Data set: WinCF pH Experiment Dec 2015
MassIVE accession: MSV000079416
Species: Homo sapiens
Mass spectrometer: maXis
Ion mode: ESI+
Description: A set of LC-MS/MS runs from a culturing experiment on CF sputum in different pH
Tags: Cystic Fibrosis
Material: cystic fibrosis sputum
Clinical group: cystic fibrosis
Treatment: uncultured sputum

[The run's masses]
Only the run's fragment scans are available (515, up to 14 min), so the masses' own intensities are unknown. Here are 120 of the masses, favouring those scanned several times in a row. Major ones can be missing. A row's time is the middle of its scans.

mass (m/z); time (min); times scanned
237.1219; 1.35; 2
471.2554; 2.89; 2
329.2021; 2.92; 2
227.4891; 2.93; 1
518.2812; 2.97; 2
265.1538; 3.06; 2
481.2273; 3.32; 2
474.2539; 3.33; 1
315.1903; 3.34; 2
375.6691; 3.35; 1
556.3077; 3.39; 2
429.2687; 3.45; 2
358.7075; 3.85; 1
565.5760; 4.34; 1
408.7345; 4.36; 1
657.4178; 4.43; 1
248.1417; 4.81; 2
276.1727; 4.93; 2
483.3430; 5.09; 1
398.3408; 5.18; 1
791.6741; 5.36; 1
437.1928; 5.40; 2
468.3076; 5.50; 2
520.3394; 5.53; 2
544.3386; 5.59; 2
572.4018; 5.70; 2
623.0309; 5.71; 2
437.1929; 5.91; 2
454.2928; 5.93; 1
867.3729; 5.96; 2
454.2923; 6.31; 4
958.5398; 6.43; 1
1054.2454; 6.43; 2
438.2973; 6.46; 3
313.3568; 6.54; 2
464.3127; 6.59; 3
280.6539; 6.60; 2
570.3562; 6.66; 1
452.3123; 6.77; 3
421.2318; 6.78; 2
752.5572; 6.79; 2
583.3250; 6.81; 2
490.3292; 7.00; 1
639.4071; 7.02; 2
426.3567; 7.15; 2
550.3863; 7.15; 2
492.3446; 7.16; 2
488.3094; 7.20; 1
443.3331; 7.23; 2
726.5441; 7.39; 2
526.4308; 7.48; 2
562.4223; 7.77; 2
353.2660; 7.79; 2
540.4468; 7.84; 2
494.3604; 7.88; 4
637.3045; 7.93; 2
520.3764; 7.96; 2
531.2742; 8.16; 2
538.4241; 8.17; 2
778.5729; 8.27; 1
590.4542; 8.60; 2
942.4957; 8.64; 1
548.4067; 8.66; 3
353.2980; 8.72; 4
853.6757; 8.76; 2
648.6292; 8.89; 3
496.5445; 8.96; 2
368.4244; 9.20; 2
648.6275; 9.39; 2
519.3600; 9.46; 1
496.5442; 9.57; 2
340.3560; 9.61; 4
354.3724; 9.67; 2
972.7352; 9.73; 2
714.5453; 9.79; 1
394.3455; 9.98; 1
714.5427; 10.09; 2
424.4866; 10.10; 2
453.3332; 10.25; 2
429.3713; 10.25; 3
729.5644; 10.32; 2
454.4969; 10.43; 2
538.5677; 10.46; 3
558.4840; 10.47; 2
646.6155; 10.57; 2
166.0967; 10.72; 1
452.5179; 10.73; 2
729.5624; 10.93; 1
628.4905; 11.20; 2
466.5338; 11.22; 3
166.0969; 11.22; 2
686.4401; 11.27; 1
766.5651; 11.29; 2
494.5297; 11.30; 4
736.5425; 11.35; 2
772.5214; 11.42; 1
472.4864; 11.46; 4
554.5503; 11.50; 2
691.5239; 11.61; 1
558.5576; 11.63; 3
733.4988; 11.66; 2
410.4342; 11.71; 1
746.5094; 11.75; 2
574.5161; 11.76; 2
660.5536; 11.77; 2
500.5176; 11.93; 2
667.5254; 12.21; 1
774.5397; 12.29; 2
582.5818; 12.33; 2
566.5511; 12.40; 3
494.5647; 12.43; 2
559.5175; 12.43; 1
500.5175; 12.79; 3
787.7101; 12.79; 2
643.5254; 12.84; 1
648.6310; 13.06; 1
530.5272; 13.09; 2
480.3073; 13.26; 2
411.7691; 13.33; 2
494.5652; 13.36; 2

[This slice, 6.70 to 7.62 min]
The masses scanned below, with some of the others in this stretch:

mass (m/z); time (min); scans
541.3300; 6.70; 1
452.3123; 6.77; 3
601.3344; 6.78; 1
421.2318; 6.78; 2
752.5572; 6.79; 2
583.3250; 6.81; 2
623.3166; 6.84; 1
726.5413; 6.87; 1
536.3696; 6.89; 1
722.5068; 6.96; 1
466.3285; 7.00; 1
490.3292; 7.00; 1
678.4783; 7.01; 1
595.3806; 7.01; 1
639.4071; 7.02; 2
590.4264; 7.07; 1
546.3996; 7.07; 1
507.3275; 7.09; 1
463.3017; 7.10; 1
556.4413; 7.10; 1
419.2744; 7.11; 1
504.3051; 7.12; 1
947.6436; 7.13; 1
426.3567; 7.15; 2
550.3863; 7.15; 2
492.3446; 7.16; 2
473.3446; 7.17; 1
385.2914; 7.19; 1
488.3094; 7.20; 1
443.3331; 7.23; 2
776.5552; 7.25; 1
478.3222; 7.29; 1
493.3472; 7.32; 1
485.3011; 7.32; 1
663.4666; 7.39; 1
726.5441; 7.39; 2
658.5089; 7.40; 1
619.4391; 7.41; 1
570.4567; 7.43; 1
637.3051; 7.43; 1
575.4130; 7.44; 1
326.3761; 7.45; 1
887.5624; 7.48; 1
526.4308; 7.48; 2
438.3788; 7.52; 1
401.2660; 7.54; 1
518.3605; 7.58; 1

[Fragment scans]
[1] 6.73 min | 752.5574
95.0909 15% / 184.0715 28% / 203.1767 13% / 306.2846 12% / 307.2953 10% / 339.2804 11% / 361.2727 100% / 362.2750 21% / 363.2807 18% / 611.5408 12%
Ion formula probably C43H79NO7P+. Likely class: Glycerophospholipids.
Fragment ions: 611.5408: C41H71O3+ (loss of C2H8NO4P); 361.2727: C23H37O3+

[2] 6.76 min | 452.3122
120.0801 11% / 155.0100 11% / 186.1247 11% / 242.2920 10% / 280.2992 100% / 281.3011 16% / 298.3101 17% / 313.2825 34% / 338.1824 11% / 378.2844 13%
Ion formula probably C22H47NO6P+. This scan alone may not settle the call.
Fragment ions: 298.3101: C19H40NO+ (loss of C3H7O5P); 280.2992: C19H38N+ (loss of C3H9O6P); 155.0100: C3H8O5P+; 120.0801: C8H10N+

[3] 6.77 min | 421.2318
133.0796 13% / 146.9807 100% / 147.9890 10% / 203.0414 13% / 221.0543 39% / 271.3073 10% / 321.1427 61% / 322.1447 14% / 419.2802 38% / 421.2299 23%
Tentatively Tri(butoxyethyl)phosphate, CCCCOCCOP(=O)(OCCOCCCC)OCCOCCCC (C18H39O7P, [M+Na]+). Likely class: Organic phosphoric acids and derivatives.
Fragment ions: 421.2299: precursor; 321.1427: C12H27NaO6P+ (loss of C6H12O); 221.0543: C6H15NaO5P+; 146.9807: C2H5NaO4P+
Structure candidates for C18H39O7P [M+Na]+, most likely first: Tri(butoxyethyl)phosphate, CCCCOCCOP(=O)(OCCOCCCC)OCCOCCCC, p=0.67; other, p=0.33

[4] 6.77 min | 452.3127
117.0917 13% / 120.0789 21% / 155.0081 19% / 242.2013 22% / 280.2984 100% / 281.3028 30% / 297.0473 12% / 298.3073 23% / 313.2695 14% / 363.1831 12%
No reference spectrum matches. No confident formula. Low-mass fragments fit 117.0917 C6H13O2+.

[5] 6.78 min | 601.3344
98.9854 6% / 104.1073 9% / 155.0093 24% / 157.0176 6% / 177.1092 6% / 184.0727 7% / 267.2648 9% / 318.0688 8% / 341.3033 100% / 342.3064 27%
Likely the lipid LPI 18:0 (C27H53O12P, [M+H]+).
Fragment ions: 341.3033: C21H41O3+; 155.0093: C3H8O5P+

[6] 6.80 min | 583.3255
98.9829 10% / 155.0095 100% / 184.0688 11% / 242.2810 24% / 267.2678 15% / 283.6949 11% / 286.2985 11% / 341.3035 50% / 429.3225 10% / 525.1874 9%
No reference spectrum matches. No confident formula.

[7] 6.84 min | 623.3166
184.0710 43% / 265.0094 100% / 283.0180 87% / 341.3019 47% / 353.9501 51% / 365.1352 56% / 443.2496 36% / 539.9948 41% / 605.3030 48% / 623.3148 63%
Appears at about the same time as scan 5, and together they fit one molecule, C27H53O12P, as [M+H]+ there and [M+Na]+ here. From this scan alone: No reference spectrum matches. Candidate ion formulas, none certain: C31H47N2O11+ 0.14.

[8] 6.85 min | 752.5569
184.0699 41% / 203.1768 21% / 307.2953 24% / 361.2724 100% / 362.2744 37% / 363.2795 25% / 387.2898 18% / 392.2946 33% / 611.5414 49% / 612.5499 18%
Composition C43H79NO7P+; not identified further.
Fragment ions: 611.5414: C41H71O3+ (loss of C2H8NO4P); 392.2946: C27H38NO+; 387.2898: C25H39O3+; 361.2724: C23H37O3+

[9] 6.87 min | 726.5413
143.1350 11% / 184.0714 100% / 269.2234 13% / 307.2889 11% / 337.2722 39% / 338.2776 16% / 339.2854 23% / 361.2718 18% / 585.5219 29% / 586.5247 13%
Ion formula probably C41H77NO7P+. Likely class: Glycerophospholipids.
Fragment ions: 585.5219: C39H69O3+ (loss of C2H8NO4P); 361.2718: C23H37O3+; 337.2722: C21H37O3+; 269.2234: C20H29+

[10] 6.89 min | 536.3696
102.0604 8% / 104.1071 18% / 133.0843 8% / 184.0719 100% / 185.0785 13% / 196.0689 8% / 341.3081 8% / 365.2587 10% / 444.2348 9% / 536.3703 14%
lysophosphatidylcholine; LPC 19:1; C27H54NO7P; [M+H]+.
Fragment ions: 536.3703: precursor; 104.1071: C5H14NO+

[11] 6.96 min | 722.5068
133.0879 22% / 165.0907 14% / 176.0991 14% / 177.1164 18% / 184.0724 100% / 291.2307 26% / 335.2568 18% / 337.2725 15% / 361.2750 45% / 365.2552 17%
Ion formula probably C41H73NO7P+. Likely class: Glycerophospholipids.
Fragment ions: 365.2552: C21H35NO4+•; 337.2725: C21H37O3+; 335.2568: C21H35O3+; 291.2307: C19H31O2+; 165.0907: C10H13O2+

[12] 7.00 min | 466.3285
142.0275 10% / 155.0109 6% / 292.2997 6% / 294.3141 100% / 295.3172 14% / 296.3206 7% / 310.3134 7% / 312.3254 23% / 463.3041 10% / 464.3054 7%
Likely formula C23H48NO6P ([M+H]+, ion C23H49NO6P+). Likely class: Glycerophospholipids.
Fragment ions: 312.3254: C20H42NO+ (loss of C3H7O5P); 294.3141: C20H40N+ (loss of C3H9O6P); 292.2997: C20H38N+; 155.0109: C3H8O5P+

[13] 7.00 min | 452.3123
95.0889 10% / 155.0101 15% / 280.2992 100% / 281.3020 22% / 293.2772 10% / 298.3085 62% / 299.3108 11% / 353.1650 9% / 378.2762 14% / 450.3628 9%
Ion formula probably C22H47NO6P+.
Fragment ions: 378.2762: C19H41NO4P+ (loss of C3H6O2); 298.3085: C19H40NO+ (loss of C3H7O5P); 280.2992: C19H38N+ (loss of C3H9O6P); 155.0101: C3H8O5P+

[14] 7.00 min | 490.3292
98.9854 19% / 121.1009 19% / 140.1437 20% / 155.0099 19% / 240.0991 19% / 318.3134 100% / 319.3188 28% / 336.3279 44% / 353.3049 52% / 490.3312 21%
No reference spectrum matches. No confident formula. Low-mass fragments fit 140.1437 C9H18N+, 121.1009 C9H13+.

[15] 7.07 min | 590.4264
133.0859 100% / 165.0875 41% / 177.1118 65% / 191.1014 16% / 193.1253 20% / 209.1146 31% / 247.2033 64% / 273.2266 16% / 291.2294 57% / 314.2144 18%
Ion formula probably C31H60NO9+. This scan alone may not settle the call.

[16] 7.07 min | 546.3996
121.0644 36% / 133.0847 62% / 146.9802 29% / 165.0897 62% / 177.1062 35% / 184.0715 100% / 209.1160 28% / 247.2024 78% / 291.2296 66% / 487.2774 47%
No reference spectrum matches. No confident formula.

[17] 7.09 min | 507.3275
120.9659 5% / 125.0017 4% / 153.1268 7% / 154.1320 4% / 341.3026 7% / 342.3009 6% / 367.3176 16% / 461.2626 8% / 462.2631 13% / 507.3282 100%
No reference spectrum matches. No confident formula.

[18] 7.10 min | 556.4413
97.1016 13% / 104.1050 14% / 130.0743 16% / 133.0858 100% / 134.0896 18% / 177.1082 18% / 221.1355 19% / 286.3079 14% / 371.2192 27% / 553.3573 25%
Likely formula C28H58O9 ([M+NH4]+, ion C28H62NO9+). Some main peaks are unassigned, so the spectrum may be mixed.

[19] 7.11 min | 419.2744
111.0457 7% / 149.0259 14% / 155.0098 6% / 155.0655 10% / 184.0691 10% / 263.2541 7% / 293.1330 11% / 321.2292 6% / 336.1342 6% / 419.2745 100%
Ion formula probably C25H39O5+. This scan alone may not settle the call.

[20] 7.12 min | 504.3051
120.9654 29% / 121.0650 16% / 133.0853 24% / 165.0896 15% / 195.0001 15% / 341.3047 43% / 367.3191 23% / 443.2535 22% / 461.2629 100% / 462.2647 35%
A weak lead: LPE 18:0, C23H48NO7P, [M+Na]+.
Fragment ions: 461.2629: C21H43NaO7P+ (loss of C2H5N); 443.2535: C21H41NaO6P+ (loss of C2H7NO); 367.3191: C21H44NaO3+ (loss of C2H4NO4P); 341.3047: C21H41O3+ (loss of C2H7NNaO4P); 165.0896: C10H13O2+; 133.0853: C6H13O3+; 121.0650: C8H9O+

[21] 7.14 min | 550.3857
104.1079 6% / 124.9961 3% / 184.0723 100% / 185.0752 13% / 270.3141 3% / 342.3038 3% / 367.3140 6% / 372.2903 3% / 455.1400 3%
Level 3: LPC 20:1 | C28H56NO7P | [M+H]+. The chain is known only by its carbons and double bonds.

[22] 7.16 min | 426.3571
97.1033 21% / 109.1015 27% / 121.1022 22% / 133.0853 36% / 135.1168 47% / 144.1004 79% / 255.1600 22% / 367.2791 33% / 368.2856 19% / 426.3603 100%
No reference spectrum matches. Candidate ion formulas, none certain: C25H48NO4+ 0.38. Low-mass fragments fit 135.1168 C10H15+, 109.1015 C8H13+.

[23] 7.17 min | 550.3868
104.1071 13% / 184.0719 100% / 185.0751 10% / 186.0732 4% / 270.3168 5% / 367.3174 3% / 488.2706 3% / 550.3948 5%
[M+H]+ of LPC 20:1, C28H56NO7P. This scan alone may not settle the call.
Fragment ions: 104.1071: C5H14NO+

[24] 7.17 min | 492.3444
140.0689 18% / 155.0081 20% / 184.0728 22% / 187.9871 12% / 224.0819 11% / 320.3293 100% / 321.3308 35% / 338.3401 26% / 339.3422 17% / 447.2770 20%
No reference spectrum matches. No confident formula.

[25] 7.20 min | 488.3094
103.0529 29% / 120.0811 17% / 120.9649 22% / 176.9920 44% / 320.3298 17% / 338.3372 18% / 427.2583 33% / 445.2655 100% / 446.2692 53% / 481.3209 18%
A weak lead: LPE O-18:1, C23H48NO6P, [M+Na]+.
Fragment ions: 445.2655: C21H43NaO6P+ (loss of C2H5N); 427.2583: C21H41NaO5P+ (loss of C2H7NO); 176.9920: C3H7NaO5P+; 120.0811: C8H10N+; 103.0529: C8H7+

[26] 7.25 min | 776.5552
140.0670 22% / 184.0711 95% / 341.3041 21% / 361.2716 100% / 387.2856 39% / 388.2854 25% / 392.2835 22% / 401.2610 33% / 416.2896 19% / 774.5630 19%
Ion formula probably C45H79NO7P+.
Fragment ions: 416.2896: C22H43NO4P+; 388.2854: C24H38NO3+; 387.2856: C25H39O3+; 361.2716: C23H37O3+; 341.3041: C21H41O3+

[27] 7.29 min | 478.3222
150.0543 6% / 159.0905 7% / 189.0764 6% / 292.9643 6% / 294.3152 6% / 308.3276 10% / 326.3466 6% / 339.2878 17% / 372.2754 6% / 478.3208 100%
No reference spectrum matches. No confident formula. Low-mass fragments fit 159.0905 C10H11N2+.

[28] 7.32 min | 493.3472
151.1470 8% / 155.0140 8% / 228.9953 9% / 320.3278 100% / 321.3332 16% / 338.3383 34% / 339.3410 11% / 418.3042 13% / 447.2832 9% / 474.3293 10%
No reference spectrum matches. No confident formula. Low-mass fragments fit 151.1470 C11H19+.

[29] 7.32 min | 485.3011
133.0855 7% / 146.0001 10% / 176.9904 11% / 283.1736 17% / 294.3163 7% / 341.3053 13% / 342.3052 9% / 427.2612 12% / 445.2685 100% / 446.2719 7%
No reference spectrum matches. Candidate ion formulas, none certain: C25H45N2O5S+ 0.12.

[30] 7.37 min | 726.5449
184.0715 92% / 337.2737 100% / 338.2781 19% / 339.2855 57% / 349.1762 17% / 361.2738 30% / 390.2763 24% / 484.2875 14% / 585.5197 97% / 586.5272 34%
Ion formula probably C41H77NO7P+. This scan alone may not settle the call.
Fragment ions: 586.5272: C35H73NO3P+ (loss of C6H4O4); 585.5197: C39H69O3+ (loss of C2H8NO4P); 361.2738: C23H37O3+; 337.2737: C21H37O3+

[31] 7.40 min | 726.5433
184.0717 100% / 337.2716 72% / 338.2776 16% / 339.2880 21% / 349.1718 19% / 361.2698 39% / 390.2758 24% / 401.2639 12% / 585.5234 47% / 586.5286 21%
Ion formula probably C41H77NO7P+. This scan alone may not settle the call.
Fragment ions: 585.5234: C39H69O3+ (loss of C2H8NO4P); 401.2639: C18H42O7P+; 361.2698: C23H37O3+; 339.2880: C21H39O3+; 337.2716: C21H37O3+

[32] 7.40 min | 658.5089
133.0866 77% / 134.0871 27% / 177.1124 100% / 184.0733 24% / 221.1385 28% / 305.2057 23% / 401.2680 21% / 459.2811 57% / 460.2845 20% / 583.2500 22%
Ion formula probably C33H72NO11+.

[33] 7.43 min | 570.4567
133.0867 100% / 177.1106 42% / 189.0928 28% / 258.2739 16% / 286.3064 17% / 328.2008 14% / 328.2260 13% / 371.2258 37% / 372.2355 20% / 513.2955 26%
Ion formula probably C29H64NO9+.

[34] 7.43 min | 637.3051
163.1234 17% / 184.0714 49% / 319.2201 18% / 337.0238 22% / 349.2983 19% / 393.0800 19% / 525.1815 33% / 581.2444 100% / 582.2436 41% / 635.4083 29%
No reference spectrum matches. No confident formula. Neutral losses: C4H8 to 581.2444.

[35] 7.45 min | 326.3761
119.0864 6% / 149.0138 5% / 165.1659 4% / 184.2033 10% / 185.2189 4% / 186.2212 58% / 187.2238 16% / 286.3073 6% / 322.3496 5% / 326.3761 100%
Composition C22H48N+; not identified further. Likely class: Organonitrogen compounds.
Fragment ions: 326.3761: precursor; 186.2212: C12H28N+ (loss of C10H20)

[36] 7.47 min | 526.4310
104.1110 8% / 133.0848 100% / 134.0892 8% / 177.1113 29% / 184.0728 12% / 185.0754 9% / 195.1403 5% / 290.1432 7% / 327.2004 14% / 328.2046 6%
Likely formula C27H56O8 ([M+NH4]+, ion C27H60NO8+). Likely class: Organooxygen compounds. This scan alone may not settle the call.
Fragment ions: 327.2004: C14H31O8+ (loss of C13H29N)
Structure candidates for C27H56O8 [M+NH4]+, most likely first: CCCCCCCCCCCCCOCCOCCOCCOCCOCCOCCOCCO, p=0.15; CCCCCCCCCCCC(C)OCCOCCOCCOCCOCCOCCOCCO (in silico), p=0.08; other, p=0.77

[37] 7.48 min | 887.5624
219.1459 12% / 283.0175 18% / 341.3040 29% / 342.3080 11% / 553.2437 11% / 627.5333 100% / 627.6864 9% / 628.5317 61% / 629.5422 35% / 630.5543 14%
Likely formula C47H83O13P ([M+H]+, ion C47H84O13P+). Likely class: Glycerophospholipids.
Fragment ions: 630.5543: C41H74O4+•; 627.5333: C41H71O4+; 341.3040: C21H41O3+

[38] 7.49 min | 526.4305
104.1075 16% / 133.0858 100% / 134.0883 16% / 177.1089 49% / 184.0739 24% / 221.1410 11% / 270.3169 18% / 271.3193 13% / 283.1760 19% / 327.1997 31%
Likely formula C27H56O8 ([M+NH4]+, ion C27H60NO8+). Likely class: Organooxygen compounds. This scan alone may not settle the call.
Fragment ions: 327.1997: C14H31O8+ (loss of C13H29N)
Structure candidates for C27H56O8 [M+NH4]+, most likely first: CCCCCCCCCCCCCOCCOCCOCCOCCOCCOCCOCCO, p=0.15; CCCCCCCCCCCC(C)OCCOCCOCCOCCOCCOCCOCCO (in silico), p=0.08; other, p=0.77

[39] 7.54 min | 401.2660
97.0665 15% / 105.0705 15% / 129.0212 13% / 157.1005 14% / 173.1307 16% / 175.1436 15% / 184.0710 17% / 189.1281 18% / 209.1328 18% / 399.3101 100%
Ion formula probably C25H37O4+. Some main peaks are unassigned, so the spectrum may be mixed.

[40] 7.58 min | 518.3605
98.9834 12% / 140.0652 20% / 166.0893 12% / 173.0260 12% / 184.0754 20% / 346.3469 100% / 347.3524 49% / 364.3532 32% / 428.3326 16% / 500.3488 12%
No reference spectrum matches. No confident formula. Neutral losses: H2O to 500.3488.

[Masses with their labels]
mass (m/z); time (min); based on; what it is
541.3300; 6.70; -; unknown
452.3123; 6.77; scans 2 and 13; tentatively C22H47NO6P+
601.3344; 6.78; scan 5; likely LPI 18:0, C27H53O12P [M+H]+
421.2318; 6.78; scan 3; tentatively Tri(butoxyethyl)phosphate, C18H39O7P [M+Na]+, usually a lab contaminant
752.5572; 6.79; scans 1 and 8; tentatively C43H79NO7P+
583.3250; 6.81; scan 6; unknown
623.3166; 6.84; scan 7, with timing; probably [M+Na]+ of the molecule that gives 601.3344 (likely LPI 18:0)
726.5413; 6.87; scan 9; tentatively C41H77NO7P+
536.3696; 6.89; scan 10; LPC 19:1, C27H54NO7P [M+H]+
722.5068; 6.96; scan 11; tentatively C41H73NO7P+
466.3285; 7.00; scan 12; probably C23H48NO6P [M+H]+
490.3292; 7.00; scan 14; unknown
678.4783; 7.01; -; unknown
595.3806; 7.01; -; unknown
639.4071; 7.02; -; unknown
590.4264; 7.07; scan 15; tentatively C31H60NO9+
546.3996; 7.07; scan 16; unknown
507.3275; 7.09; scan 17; unknown
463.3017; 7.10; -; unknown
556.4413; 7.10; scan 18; probably C28H58O9 [M+NH4]+ (the spectrum may be mixed)
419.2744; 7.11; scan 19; tentatively C25H39O5+
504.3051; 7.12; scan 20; tentatively LPE 18:0, C23H48NO7P [M+Na]+
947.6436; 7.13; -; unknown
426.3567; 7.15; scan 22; unknown
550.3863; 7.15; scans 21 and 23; LPC 20:1, C28H56NO7P [M+H]+
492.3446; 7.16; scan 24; unknown
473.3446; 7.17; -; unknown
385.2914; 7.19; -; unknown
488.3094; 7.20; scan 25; tentatively LPE O-18:1, C23H48NO6P [M+Na]+
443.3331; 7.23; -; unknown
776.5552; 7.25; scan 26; tentatively C45H79NO7P+
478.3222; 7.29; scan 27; unknown
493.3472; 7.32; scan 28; unknown
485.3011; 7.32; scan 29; unknown
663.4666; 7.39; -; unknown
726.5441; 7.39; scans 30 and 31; tentatively C41H77NO7P+
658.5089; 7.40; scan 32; tentatively C33H72NO11+
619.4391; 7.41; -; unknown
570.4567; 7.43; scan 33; tentatively C29H64NO9+
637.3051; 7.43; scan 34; unknown
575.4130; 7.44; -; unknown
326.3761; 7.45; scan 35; C22H48N+
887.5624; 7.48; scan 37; probably C47H83O13P [M+H]+
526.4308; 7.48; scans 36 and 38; probably C27H56O8 [M+NH4]+
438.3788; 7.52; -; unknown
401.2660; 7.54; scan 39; tentatively C25H37O4+ (the spectrum may be mixed)
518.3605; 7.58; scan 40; unknown

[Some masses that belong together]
- At 6.78 min, 2 masses probably come from one molecule, likely LPI 18:0 (C27H53O12P): 601.3344 [M+H]+ and 623.3166 [M+Na]+.